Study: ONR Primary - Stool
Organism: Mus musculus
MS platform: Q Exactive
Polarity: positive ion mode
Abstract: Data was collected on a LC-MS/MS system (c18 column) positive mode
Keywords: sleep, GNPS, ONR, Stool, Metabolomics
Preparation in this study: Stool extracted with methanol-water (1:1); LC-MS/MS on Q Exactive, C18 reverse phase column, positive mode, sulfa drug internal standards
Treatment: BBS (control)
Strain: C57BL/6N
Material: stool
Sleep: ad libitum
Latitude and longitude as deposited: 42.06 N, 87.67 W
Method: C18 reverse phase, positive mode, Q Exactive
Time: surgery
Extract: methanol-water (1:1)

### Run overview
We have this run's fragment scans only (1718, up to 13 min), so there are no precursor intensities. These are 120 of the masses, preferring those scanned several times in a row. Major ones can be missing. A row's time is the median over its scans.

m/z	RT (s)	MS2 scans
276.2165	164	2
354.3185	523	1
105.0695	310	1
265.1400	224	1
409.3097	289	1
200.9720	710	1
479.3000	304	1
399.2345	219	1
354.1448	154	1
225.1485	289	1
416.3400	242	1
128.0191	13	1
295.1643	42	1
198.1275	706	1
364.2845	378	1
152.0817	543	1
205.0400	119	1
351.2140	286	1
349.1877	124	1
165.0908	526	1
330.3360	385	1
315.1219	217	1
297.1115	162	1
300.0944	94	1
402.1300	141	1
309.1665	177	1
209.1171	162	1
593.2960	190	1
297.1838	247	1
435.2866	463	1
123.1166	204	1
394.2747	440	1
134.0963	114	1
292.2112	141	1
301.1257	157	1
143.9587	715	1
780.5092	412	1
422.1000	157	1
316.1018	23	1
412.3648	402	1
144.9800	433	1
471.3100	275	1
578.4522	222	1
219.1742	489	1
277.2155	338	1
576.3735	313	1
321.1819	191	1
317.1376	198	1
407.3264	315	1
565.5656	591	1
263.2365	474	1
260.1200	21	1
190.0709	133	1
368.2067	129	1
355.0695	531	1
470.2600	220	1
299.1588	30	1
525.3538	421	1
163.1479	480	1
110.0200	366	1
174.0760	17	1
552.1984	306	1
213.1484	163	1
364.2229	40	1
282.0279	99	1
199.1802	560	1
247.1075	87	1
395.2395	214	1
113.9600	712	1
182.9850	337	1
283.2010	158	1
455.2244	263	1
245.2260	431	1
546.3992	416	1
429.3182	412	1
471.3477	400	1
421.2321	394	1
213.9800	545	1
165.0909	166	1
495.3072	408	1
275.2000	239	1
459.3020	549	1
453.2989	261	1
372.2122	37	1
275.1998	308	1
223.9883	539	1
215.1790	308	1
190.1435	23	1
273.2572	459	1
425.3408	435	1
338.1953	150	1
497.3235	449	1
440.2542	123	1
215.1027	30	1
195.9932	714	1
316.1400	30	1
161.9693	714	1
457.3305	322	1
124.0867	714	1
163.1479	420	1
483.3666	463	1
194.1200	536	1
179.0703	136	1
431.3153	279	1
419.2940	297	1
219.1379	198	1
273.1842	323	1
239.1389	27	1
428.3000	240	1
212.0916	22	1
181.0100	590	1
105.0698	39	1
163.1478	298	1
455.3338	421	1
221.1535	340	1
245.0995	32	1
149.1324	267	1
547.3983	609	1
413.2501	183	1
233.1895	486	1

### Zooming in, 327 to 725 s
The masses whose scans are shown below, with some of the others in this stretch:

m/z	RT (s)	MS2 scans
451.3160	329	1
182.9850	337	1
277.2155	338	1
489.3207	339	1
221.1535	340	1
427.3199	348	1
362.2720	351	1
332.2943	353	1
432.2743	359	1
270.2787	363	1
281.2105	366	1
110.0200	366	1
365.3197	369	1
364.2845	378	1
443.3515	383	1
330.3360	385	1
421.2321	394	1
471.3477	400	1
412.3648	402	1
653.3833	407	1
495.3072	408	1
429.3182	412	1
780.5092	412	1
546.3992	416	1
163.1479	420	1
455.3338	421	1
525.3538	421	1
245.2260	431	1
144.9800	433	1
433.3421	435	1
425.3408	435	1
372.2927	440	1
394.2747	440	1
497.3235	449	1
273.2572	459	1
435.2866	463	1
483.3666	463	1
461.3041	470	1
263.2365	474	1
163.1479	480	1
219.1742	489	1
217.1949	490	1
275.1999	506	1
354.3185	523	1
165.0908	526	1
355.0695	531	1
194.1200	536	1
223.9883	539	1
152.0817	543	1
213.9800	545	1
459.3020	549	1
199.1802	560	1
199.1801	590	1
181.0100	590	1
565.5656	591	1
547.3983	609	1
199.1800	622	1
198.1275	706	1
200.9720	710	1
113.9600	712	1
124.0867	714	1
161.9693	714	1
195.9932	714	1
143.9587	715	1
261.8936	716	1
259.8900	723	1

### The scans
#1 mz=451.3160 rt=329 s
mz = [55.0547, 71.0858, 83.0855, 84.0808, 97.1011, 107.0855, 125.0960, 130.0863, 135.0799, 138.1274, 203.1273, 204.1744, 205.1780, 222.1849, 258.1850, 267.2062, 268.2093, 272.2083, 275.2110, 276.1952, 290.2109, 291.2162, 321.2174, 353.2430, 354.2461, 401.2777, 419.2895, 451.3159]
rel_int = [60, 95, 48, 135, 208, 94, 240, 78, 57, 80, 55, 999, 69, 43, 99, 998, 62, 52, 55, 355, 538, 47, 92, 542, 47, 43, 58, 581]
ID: Ion C25H43N2O5+, likely [M+H]+ of C25H42N2O5; structure open.
Peaks:
- 451.3159 C25H43N2O5+ (precursor)
- 419.2895 C24H39N2O4+ loss of CH4O
- 353.2430 C19H33N2O4+ loss of C6H10O
- 321.2174 C18H29N2O3+
- 290.2109 C18H28NO2+
- 276.1952 C17H26NO2+
- 275.2110 C17H27N2O+
- 267.2062 C15H27N2O2+
- 258.1850 C17H24NO+
- 222.1849 C14H24NO+
- 204.1744 C14H22N+
- 203.1273 C10H19O4+
- 138.1274 C9H16N+
- 135.0799 C9H11O+
- 130.0863 C6H12NO2+
- 125.0960 C8H13O+
- 107.0855 C8H11+
- 97.1011 C7H13+
- 84.0808 C5H10N+
- 83.0855 C6H11+
- 71.0858 C5H11+
- 55.0547 C4H7+

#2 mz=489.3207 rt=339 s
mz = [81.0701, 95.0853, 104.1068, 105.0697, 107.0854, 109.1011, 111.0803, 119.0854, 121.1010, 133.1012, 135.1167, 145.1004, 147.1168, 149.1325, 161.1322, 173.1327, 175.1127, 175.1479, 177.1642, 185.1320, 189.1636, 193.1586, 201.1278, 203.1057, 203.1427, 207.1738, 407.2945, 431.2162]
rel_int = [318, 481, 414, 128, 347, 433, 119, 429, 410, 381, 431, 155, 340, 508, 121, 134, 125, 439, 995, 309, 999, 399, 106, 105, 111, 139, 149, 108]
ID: The ion is C29H45O6+.
Peaks:
- 407.2945 C28H39O2+
- 207.1738 C14H23O+
- 203.1427 C14H19O+
- 203.1057 C13H15O2+
- 201.1278 C14H17O+
- 193.1586 C13H21O+
- 189.1636 C14H21+
- 185.1320 C14H17+
- 177.1642 C13H21+
- 175.1479 C13H19+
- 173.1327 C13H17+
- 161.1322 C12H17+
- 149.1325 C11H17+
- 147.1168 C11H15+
- 145.1004 C11H13+
- 135.1167 C10H15+
- 133.1012 C10H13+
- 121.1010 C9H13+
- 119.0854 C9H11+
- 111.0803 C7H11O+
- 109.1011 C8H13+
- 107.0854 C8H11+
- 105.0697 C8H9+
- 95.0853 C7H11+
- 81.0701 C6H9+

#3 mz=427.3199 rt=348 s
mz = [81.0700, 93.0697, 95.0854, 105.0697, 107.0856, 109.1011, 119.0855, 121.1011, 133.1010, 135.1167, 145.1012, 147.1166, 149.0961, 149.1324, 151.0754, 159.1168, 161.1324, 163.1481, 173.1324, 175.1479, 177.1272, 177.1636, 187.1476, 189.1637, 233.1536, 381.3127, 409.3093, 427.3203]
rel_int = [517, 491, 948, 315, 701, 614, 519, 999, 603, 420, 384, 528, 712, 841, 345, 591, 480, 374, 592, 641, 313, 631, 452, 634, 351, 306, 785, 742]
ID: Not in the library, but it fragments like a known compound (CC1(C(=O)O)CCC2(C)CCC3(C)C(=C2C1)CC(=O)C1C2(C)CCC(=O)C(C)(C)C2CCC13C) offset by -42.0106 = -C2H2O. That gives C28H42O3 ([M+H]+). The formula is firmer than the structure.
Peaks:
- 427.3203 C28H43O3+ (precursor)
- 409.3093 C28H41O2+ loss of H2O
- 189.1637 C14H21+
- 187.1476 C14H19+
- 177.1636 C13H21+
- 177.1272 C12H17O+
- 175.1479 C13H19+
- 173.1324 C13H17+
- 163.1481 C12H19+
- 161.1324 C12H17+
- 159.1168 C12H15+
- 149.1324 C11H17+
- 149.0961 C10H13O+
- 147.1166 C11H15+
- 145.1012 C11H13+
- 135.1167 C10H15+
- 133.1010 C10H13+
- 121.1011 C9H13+
- 119.0855 C9H11+
- 109.1011 C8H13+
- 107.0856 C8H11+
- 105.0697 C8H9+
- 95.0854 C7H11+
- 93.0697 C7H9+
- 81.0700 C6H9+

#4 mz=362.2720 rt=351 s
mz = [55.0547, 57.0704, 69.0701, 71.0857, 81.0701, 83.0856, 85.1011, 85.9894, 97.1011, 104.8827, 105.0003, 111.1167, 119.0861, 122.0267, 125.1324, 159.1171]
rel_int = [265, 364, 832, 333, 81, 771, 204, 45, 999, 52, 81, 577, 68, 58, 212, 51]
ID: The ion is C19H40NO3S+.
Peaks:
- 159.1171 C12H15+
- 125.1324 C9H17+
- 122.0267 C3H8NO2S+
- 119.0861 C9H11+
- 111.1167 C8H15+
- 105.0003 C3H5O2S+
- 97.1011 C7H13+
- 85.1011 C6H13+
- 83.0856 C6H11+
- 81.0701 C6H9+
- 71.0857 C5H11+
- 69.0701 C5H9+
- 57.0704 C4H9+
- 55.0547 C4H7+

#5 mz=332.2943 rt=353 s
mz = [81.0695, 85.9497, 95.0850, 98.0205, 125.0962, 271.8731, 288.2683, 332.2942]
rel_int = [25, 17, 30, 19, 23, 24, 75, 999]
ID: The ion is C22H38NO+.
Peaks:
- 332.2942 C22H38NO+ (precursor)
- 288.2683 C20H34N+ loss of C2H4O
- 125.0962 C8H13O+
- 95.0850 C7H11+
- 81.0695 C6H9+

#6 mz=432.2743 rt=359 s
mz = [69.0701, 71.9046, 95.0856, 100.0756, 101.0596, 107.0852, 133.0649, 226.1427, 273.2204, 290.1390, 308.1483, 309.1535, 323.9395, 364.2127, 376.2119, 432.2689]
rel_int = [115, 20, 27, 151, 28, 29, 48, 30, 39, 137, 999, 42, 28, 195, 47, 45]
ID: Tentative composition C25H38NO5+.
Peaks:
- 376.2119 C21H30NO5+ loss of C4H8
- 364.2127 C20H30NO5+ loss of C5H8
- 308.1483 C16H22NO5+
- 290.1390 C16H20NO4+
- 133.0649 C9H9O+
- 100.0756 C5H10NO+
- 69.0701 C5H9+

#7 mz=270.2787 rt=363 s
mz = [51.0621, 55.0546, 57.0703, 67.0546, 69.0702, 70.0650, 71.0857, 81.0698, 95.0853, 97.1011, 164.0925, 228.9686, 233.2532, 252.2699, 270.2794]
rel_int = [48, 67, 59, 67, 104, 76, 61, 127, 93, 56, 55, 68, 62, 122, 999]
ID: Ion C17H36NO+, likely [M+H]+ of C17H35NO; structure open.
Peaks:
- 270.2794 C17H36NO+ (precursor)
- 97.1011 C7H13+
- 95.0853 C7H11+
- 81.0698 C6H9+
- 71.0857 C5H11+
- 70.0650 C4H8N+
- 69.0702 C5H9+
- 67.0546 C5H7+
- 57.0703 C4H9+
- 55.0546 C4H7+

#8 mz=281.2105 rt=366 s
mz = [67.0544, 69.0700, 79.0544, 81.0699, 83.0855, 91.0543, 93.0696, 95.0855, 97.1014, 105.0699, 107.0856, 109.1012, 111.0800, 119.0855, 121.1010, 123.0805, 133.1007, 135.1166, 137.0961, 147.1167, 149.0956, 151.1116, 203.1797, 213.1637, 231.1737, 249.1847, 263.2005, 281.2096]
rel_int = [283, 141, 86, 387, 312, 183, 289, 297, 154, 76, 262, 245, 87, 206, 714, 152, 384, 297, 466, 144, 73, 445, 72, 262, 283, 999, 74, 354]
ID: The ion is C17H29O3+.
Peaks:
- 281.2096 C17H29O3+ (precursor)
- 263.2005 C17H27O2+ loss of H2O
- 249.1847 C16H25O2+ loss of CH4O
- 231.1737 C16H23O+
- 213.1637 C16H21+
- 203.1797 C15H23+ loss of C2H6O3
- 151.1116 C10H15O+
- 149.0956 C10H13O+
- 147.1167 C11H15+
- 137.0961 C9H13O+
- 135.1166 C10H15+
- 133.1007 C10H13+
- 123.0805 C8H11O+
- 121.1010 C9H13+
- 119.0855 C9H11+
- 111.0800 C7H11O+
- 109.1012 C8H13+
- 107.0856 C8H11+
- 105.0699 C8H9+
- 97.1014 C7H13+
- 95.0855 C7H11+
- 93.0696 C7H9+
- 91.0543 C7H7+
- 83.0855 C6H11+
- 81.0699 C6H9+
- 79.0544 C6H7+
- 69.0700 C5H9+
- 67.0544 C5H7+

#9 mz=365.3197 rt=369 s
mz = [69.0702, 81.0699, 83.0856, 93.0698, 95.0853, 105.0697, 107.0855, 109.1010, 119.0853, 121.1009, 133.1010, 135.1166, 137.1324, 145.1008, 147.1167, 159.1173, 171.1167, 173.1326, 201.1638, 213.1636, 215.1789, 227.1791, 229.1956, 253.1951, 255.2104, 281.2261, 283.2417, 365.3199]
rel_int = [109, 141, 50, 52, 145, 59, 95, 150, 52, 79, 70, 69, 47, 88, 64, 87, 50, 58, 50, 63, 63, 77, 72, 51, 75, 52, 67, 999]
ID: The ion is C27H41+.
Peaks:
- 365.3199 C27H41+ (precursor)
- 283.2417 C21H31+ loss of C6H10
- 281.2261 C21H29+ loss of C6H12
- 255.2104 C19H27+
- 253.1951 C19H25+
- 229.1956 C17H25+
- 227.1791 C17H23+
- 215.1789 C16H23+
- 213.1636 C16H21+
- 201.1638 C15H21+
- 173.1326 C13H17+
- 171.1167 C13H15+
- 159.1173 C12H15+
- 147.1167 C11H15+
- 145.1008 C11H13+
- 137.1324 C10H17+
- 135.1166 C10H15+
- 133.1010 C10H13+
- 121.1009 C9H13+
- 119.0853 C9H11+
- 109.1010 C8H13+
- 107.0855 C8H11+
- 105.0697 C8H9+
- 95.0853 C7H11+
- 93.0698 C7H9+
- 83.0856 C6H11+
- 81.0699 C6H9+
- 69.0702 C5H9+

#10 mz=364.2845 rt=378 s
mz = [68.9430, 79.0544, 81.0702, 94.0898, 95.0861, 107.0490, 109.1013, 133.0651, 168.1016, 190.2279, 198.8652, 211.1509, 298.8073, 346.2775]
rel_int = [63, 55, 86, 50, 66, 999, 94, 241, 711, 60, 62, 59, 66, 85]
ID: Ion C22H38NO3+, likely [M+H]+ of C22H37NO3; structure open.
Candidates for C22H37NO3 [M+H]+, with the chance of each:
- CCCCCCCCCCCCC(=O)NC(CO)Cc1ccc(O)cc1 (in silico) (23%)
- other (77%)
Peaks:
- 168.1016 C9H14NO2+
- 133.0651 C9H9O+
- 109.1013 C8H13+
- 107.0490 C7H7O+
- 95.0861 C7H11+
- 81.0702 C6H9+
- 79.0544 C6H7+

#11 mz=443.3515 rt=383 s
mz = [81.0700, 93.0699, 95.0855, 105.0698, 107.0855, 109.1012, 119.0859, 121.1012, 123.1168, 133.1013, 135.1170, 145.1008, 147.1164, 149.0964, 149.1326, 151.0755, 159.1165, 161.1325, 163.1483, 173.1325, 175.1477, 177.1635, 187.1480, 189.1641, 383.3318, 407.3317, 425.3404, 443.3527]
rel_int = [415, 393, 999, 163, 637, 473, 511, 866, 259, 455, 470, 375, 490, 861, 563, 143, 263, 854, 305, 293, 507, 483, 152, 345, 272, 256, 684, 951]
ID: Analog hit: Obeticholic acid | CCC1C(O)C2C3CCC(C(C)CCC(=O)O)C3(C)CCC2C2(C)CCC(O)CC12 | [M+H-2H2O]+ | delta +58.0419 | +C3H6O. That gives C29H47O3+. The link is tentative.
Peaks:
- 443.3527 C29H47O3+ (precursor)
- 189.1641 C14H21+
- 187.1480 C14H19+
- 177.1635 C13H21+
- 175.1477 C13H19+
- 173.1325 C13H17+
- 163.1483 C12H19+
- 161.1325 C12H17+
- 159.1165 C12H15+
- 149.1326 C11H17+
- 149.0964 C10H13O+
- 147.1164 C11H15+
- 145.1008 C11H13+
- 135.1170 C10H15+
- 133.1013 C10H13+
- 123.1168 C9H15+
- 121.1012 C9H13+
- 119.0859 C9H11+
- 109.1012 C8H13+
- 107.0855 C8H11+
- 105.0698 C8H9+
- 95.0855 C7H11+
- 93.0699 C7H9+
- 81.0700 C6H9+

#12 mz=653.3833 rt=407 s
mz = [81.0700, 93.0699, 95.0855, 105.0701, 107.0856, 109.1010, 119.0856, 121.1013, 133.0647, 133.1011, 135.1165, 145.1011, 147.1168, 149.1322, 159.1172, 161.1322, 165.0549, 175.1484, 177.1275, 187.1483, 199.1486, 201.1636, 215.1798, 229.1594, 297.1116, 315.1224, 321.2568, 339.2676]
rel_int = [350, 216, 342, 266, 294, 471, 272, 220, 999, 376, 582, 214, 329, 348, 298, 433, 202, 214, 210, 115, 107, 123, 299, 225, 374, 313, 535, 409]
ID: Small ions: 161.1322 C12H17+, 159.1172 C12H15+, 149.1322 C11H17+, 147.1168 C11H15+, 145.1011 C11H13+, 135.1165 C10H15+, 133.1011 C10H13+, 121.1013 C9H13+, 119.0856 C9H11+, 109.1010 C8H13+, 107.0856 C8H11+, 105.0701 C8H9+, 95.0855 C7H11+, 93.0699 C7H9+, 81.0700 C6H9+. Tentative formulas, best first: C42H53O6+ 0.43. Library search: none.

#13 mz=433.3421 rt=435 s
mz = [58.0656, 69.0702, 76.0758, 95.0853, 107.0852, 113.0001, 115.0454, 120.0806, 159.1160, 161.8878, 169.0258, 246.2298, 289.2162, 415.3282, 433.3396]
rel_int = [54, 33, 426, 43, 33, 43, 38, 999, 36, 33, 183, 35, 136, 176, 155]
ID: Tentative composition C26H45N2O3+.
Peaks:
- 433.3396 C26H45N2O3+ (precursor)
- 289.2162 C19H29O2+
- 120.0806 C8H10N+
- 95.0853 C7H11+
- 76.0758 C3H10NO+
- 58.0656 C3H8N+

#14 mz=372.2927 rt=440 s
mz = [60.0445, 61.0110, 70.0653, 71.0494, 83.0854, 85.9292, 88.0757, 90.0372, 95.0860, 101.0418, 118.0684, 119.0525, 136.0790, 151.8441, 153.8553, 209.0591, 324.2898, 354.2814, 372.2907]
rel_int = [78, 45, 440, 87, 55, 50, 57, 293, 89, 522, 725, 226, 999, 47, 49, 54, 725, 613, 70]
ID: Ion C21H42NO2S+, likely [M+H]+ of C21H41NO2S; structure open.
Candidates for C21H41NO2S [M+H]+, with the chance of each:
- CCCCCCC=CCCCCCCCC(=O)NC(CO)CCSC (in silico) (13%)
- other (87%)
Peaks:
- 372.2907 C21H42NO2S+ (precursor)
- 354.2814 C21H40NOS+ loss of H2O
- 324.2898 C20H38NO2+ loss of CH4S
- 136.0790 C5H14NOS+
- 119.0525 C5H11OS+
- 118.0684 C5H12NS+
- 101.0418 C5H9S+
- 95.0860 C7H11+
- 90.0372 C3H8NS+
- 88.0757 C4H10NO+
- 83.0854 C6H11+
- 71.0494 C4H7O+
- 70.0653 C4H8N+
- 61.0110 C2H5S+
- 60.0445 C2H6NO+

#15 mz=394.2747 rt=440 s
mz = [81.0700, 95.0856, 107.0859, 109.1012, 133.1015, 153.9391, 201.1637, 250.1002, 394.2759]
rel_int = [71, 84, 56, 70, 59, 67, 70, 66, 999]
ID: Comes out with scan 14, and the two masses fit one molecule, C21H41NO2S, as [M+H]+ there and [M+Na]+ here. That would make the ion C21H41NNaO2S+.
Peaks:
- 394.2759 C21H41NNaO2S+ (precursor)
- 201.1637 C15H21+
- 133.1015 C10H13+
- 109.1012 C8H13+
- 107.0859 C8H11+
- 95.0856 C7H11+
- 81.0700 C6H9+

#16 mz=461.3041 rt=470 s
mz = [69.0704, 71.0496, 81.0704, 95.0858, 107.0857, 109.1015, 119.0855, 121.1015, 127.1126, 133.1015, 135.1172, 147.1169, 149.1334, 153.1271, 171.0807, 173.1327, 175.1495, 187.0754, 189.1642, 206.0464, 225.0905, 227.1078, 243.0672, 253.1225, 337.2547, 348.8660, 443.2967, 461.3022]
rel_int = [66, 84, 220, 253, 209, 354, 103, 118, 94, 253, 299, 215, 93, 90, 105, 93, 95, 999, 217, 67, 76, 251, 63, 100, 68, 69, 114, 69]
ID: Ion C31H41O3+, likely [M+H]+ of C31H40O3; structure open.
Candidates for C31H40O3 [M+H]+, with the chance of each:
- CC(=CCCC(C)=CCC1=C(C)C(=O)c2ccccc2C1=O)CCC=C(C)CCC1OC1(C)C (21%)
- omega-hydroxymenaquinone-4, CC(=CCCC(C)=CCCC(C)=CCCC(C)=CCC1=C(C)C(=O)c2ccccc2C1=O)CO (11%)
- other (68%)
Peaks:
- 461.3022 C31H41O3+ (precursor)
- 253.1225 C17H17O2+
- 225.0905 C15H13O2+
- 189.1642 C14H21+
- 187.0754 C12H11O2+
- 173.1327 C13H17+
- 171.0807 C12H11O+
- 153.1271 C10H17O+
- 149.1334 C11H17+
- 147.1169 C11H15+
- 135.1172 C10H15+
- 133.1015 C10H13+
- 127.1126 C8H15O+
- 121.1015 C9H13+
- 119.0855 C9H11+
- 109.1015 C8H13+
- 107.0857 C8H11+
- 95.0858 C7H11+
- 81.0704 C6H9+
- 71.0496 C4H7O+
- 69.0704 C5H9+

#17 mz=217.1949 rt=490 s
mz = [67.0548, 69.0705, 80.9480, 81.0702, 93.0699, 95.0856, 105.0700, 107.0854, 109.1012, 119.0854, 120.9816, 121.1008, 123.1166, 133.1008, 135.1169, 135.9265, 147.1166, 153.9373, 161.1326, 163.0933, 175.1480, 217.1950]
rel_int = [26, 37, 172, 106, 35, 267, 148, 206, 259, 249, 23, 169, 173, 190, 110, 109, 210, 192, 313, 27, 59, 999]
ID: The ion is C16H25+.
Peaks:
- 217.1950 C16H25+ (precursor)
- 175.1480 C13H19+ loss of C3H6
- 161.1326 C12H17+ loss of C4H8
- 147.1166 C11H15+ loss of C5H10
- 135.1169 C10H15+ loss of C6H10
- 133.1008 C10H13+ loss of C6H12
- 123.1166 C9H15+ loss of C7H10
- 121.1008 C9H13+ loss of C7H12
- 119.0854 C9H11+ loss of C7H14
- 109.1012 C8H13+
- 107.0854 C8H11+
- 105.0700 C8H9+
- 95.0856 C7H11+
- 93.0699 C7H9+
- 81.0702 C6H9+
- 69.0705 C5H9+
- 67.0548 C5H7+

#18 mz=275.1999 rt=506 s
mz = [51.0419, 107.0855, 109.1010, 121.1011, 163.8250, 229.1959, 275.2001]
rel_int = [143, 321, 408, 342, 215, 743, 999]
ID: The ion is C18H27O2+.
Candidates for C18H26O2 [M+H]+, with the chance of each:
- CC1=C(C)C2CC1C1C2C2CC1C(C)(C)C2(C)C(=O)O (12%)
- other (88%)
Peaks:
- 275.2001 C18H27O2+ (precursor)
- 229.1959 C17H25+ loss of CH2O2
- 121.1011 C9H13+
- 109.1010 C8H13+
- 107.0855 C8H11+

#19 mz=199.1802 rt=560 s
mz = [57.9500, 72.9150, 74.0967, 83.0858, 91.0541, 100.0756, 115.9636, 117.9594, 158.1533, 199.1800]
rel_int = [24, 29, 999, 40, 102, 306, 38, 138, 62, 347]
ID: Ion C11H23N2O+, likely [M+H]+ of C11H22N2O; structure open. Class: Organic carbonic acids and derivatives.
Candidates for C11H22N2O [M+H]+, with the chance of each:
- 3-cyclohexyl-1,1-diethylurea, CCN(CC)C(=O)NC1CCCCC1 (38%)
- other (62%)
Peaks:
- 199.1800 C11H23N2O+ (precursor)
- 158.1533 C9H20NO+ loss of C2H3N
- 100.0756 C5H10NO+ loss of C6H13N
- 91.0541 C7H7+
- 83.0858 C6H11+
- 74.0967 C4H12N+

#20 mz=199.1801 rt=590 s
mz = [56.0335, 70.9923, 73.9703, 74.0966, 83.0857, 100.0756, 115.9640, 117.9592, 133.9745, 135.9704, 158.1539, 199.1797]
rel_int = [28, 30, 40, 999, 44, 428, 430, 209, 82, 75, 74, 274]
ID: Ion C11H23N2O+, likely [M+H]+ of C11H22N2O; structure open. Class: Organic carbonic acids and derivatives.
Candidates for C11H22N2O [M+H]+, with the chance of each:
- 3-cyclohexyl-1,1-diethylurea, CCN(CC)C(=O)NC1CCCCC1 (19%)
- other (81%)
Peaks:
- 199.1797 C11H23N2O+ (precursor)
- 158.1539 C9H20NO+ loss of C2H3N
- 100.0756 C5H10NO+ loss of C6H13N
- 83.0857 C6H11+
- 74.0966 C4H12N+

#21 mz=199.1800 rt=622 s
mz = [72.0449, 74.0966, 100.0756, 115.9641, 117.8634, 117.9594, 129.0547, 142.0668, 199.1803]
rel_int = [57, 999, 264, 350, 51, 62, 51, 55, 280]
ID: Ion C11H23N2O+, likely [M+H]+ of C11H22N2O; structure open.
Candidates for C11H22N2O [M+H]+, with the chance of each:
- 3-cyclohexyl-1,1-diethylurea, CCN(CC)C(=O)NC1CCCCC1 (19%)
- other (81%)
Peaks:
- 199.1803 C11H23N2O+ (precursor)
- 100.0756 C5H10NO+ loss of C6H13N
- 74.0966 C4H12N+
- 72.0449 C3H6NO+

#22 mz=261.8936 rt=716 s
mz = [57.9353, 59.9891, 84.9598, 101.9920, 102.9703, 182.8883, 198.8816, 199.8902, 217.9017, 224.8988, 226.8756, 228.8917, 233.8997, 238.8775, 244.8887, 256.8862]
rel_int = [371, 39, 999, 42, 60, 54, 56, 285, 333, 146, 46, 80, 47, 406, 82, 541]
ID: Reads as inorganic or metal-containing ion.

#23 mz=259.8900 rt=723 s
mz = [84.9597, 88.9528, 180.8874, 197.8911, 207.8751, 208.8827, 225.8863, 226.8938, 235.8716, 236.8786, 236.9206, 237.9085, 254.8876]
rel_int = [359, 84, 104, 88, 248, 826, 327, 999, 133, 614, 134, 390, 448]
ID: Reads as inorganic or metal-containing ion.

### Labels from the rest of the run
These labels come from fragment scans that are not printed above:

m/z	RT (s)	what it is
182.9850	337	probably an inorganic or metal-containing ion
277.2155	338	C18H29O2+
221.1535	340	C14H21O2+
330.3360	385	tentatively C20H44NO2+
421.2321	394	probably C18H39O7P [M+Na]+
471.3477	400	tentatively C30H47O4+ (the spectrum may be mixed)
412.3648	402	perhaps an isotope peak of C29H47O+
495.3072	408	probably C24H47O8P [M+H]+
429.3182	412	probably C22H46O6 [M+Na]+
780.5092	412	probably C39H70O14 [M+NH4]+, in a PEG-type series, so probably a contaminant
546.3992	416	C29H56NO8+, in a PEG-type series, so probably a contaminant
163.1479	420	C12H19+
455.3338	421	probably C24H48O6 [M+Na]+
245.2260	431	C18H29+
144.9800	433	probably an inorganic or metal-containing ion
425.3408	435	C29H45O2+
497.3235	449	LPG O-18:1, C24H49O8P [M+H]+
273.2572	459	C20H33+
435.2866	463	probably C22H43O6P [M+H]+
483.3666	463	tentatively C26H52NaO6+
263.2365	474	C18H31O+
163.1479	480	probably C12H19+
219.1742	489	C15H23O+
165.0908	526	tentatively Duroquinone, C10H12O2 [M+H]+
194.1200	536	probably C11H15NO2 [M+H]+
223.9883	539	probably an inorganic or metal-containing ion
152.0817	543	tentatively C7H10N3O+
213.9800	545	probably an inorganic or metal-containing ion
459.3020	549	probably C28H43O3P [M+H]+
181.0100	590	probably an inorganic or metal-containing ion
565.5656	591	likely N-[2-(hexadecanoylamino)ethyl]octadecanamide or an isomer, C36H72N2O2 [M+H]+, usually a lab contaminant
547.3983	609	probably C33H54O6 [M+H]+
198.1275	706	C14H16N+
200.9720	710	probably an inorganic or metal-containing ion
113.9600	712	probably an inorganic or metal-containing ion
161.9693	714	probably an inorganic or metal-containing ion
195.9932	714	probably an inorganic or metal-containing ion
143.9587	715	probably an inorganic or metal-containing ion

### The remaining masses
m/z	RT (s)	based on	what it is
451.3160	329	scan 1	probably C25H42N2O5 [M+H]+
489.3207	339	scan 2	C29H45O6+
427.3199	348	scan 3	probably C28H42O3 [M+H]+
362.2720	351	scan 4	C19H40NO3S+
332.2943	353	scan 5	C22H38NO+
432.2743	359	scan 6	tentatively C25H38NO5+
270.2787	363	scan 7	probably C17H35NO [M+H]+
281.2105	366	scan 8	C17H29O3+
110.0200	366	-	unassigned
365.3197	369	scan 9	C27H41+
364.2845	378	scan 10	probably C22H37NO3 [M+H]+
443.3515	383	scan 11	C29H47O3+
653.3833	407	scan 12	unassigned
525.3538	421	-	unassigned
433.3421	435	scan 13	tentatively C26H45N2O3+
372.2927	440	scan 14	probably C21H41NO2S [M+H]+
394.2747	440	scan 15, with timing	probably [M+Na]+ of the molecule that gives 372.2927 (C21H41NO2S)
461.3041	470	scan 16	probably C31H40O3 [M+H]+
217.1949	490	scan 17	C16H25+
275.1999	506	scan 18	C18H27O2+
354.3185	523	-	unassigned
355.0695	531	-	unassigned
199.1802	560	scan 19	probably C11H22N2O [M+H]+
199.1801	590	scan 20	probably C11H22N2O [M+H]+
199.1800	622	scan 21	probably C11H22N2O [M+H]+
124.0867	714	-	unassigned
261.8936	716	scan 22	probably an inorganic or metal-containing ion
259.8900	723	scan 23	probably an inorganic or metal-containing ion

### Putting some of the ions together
- At 440 s, 2 masses probably come from one molecule, C21H41NO2S: 372.2927 [M+H]+ and 394.2747 [M+Na]+.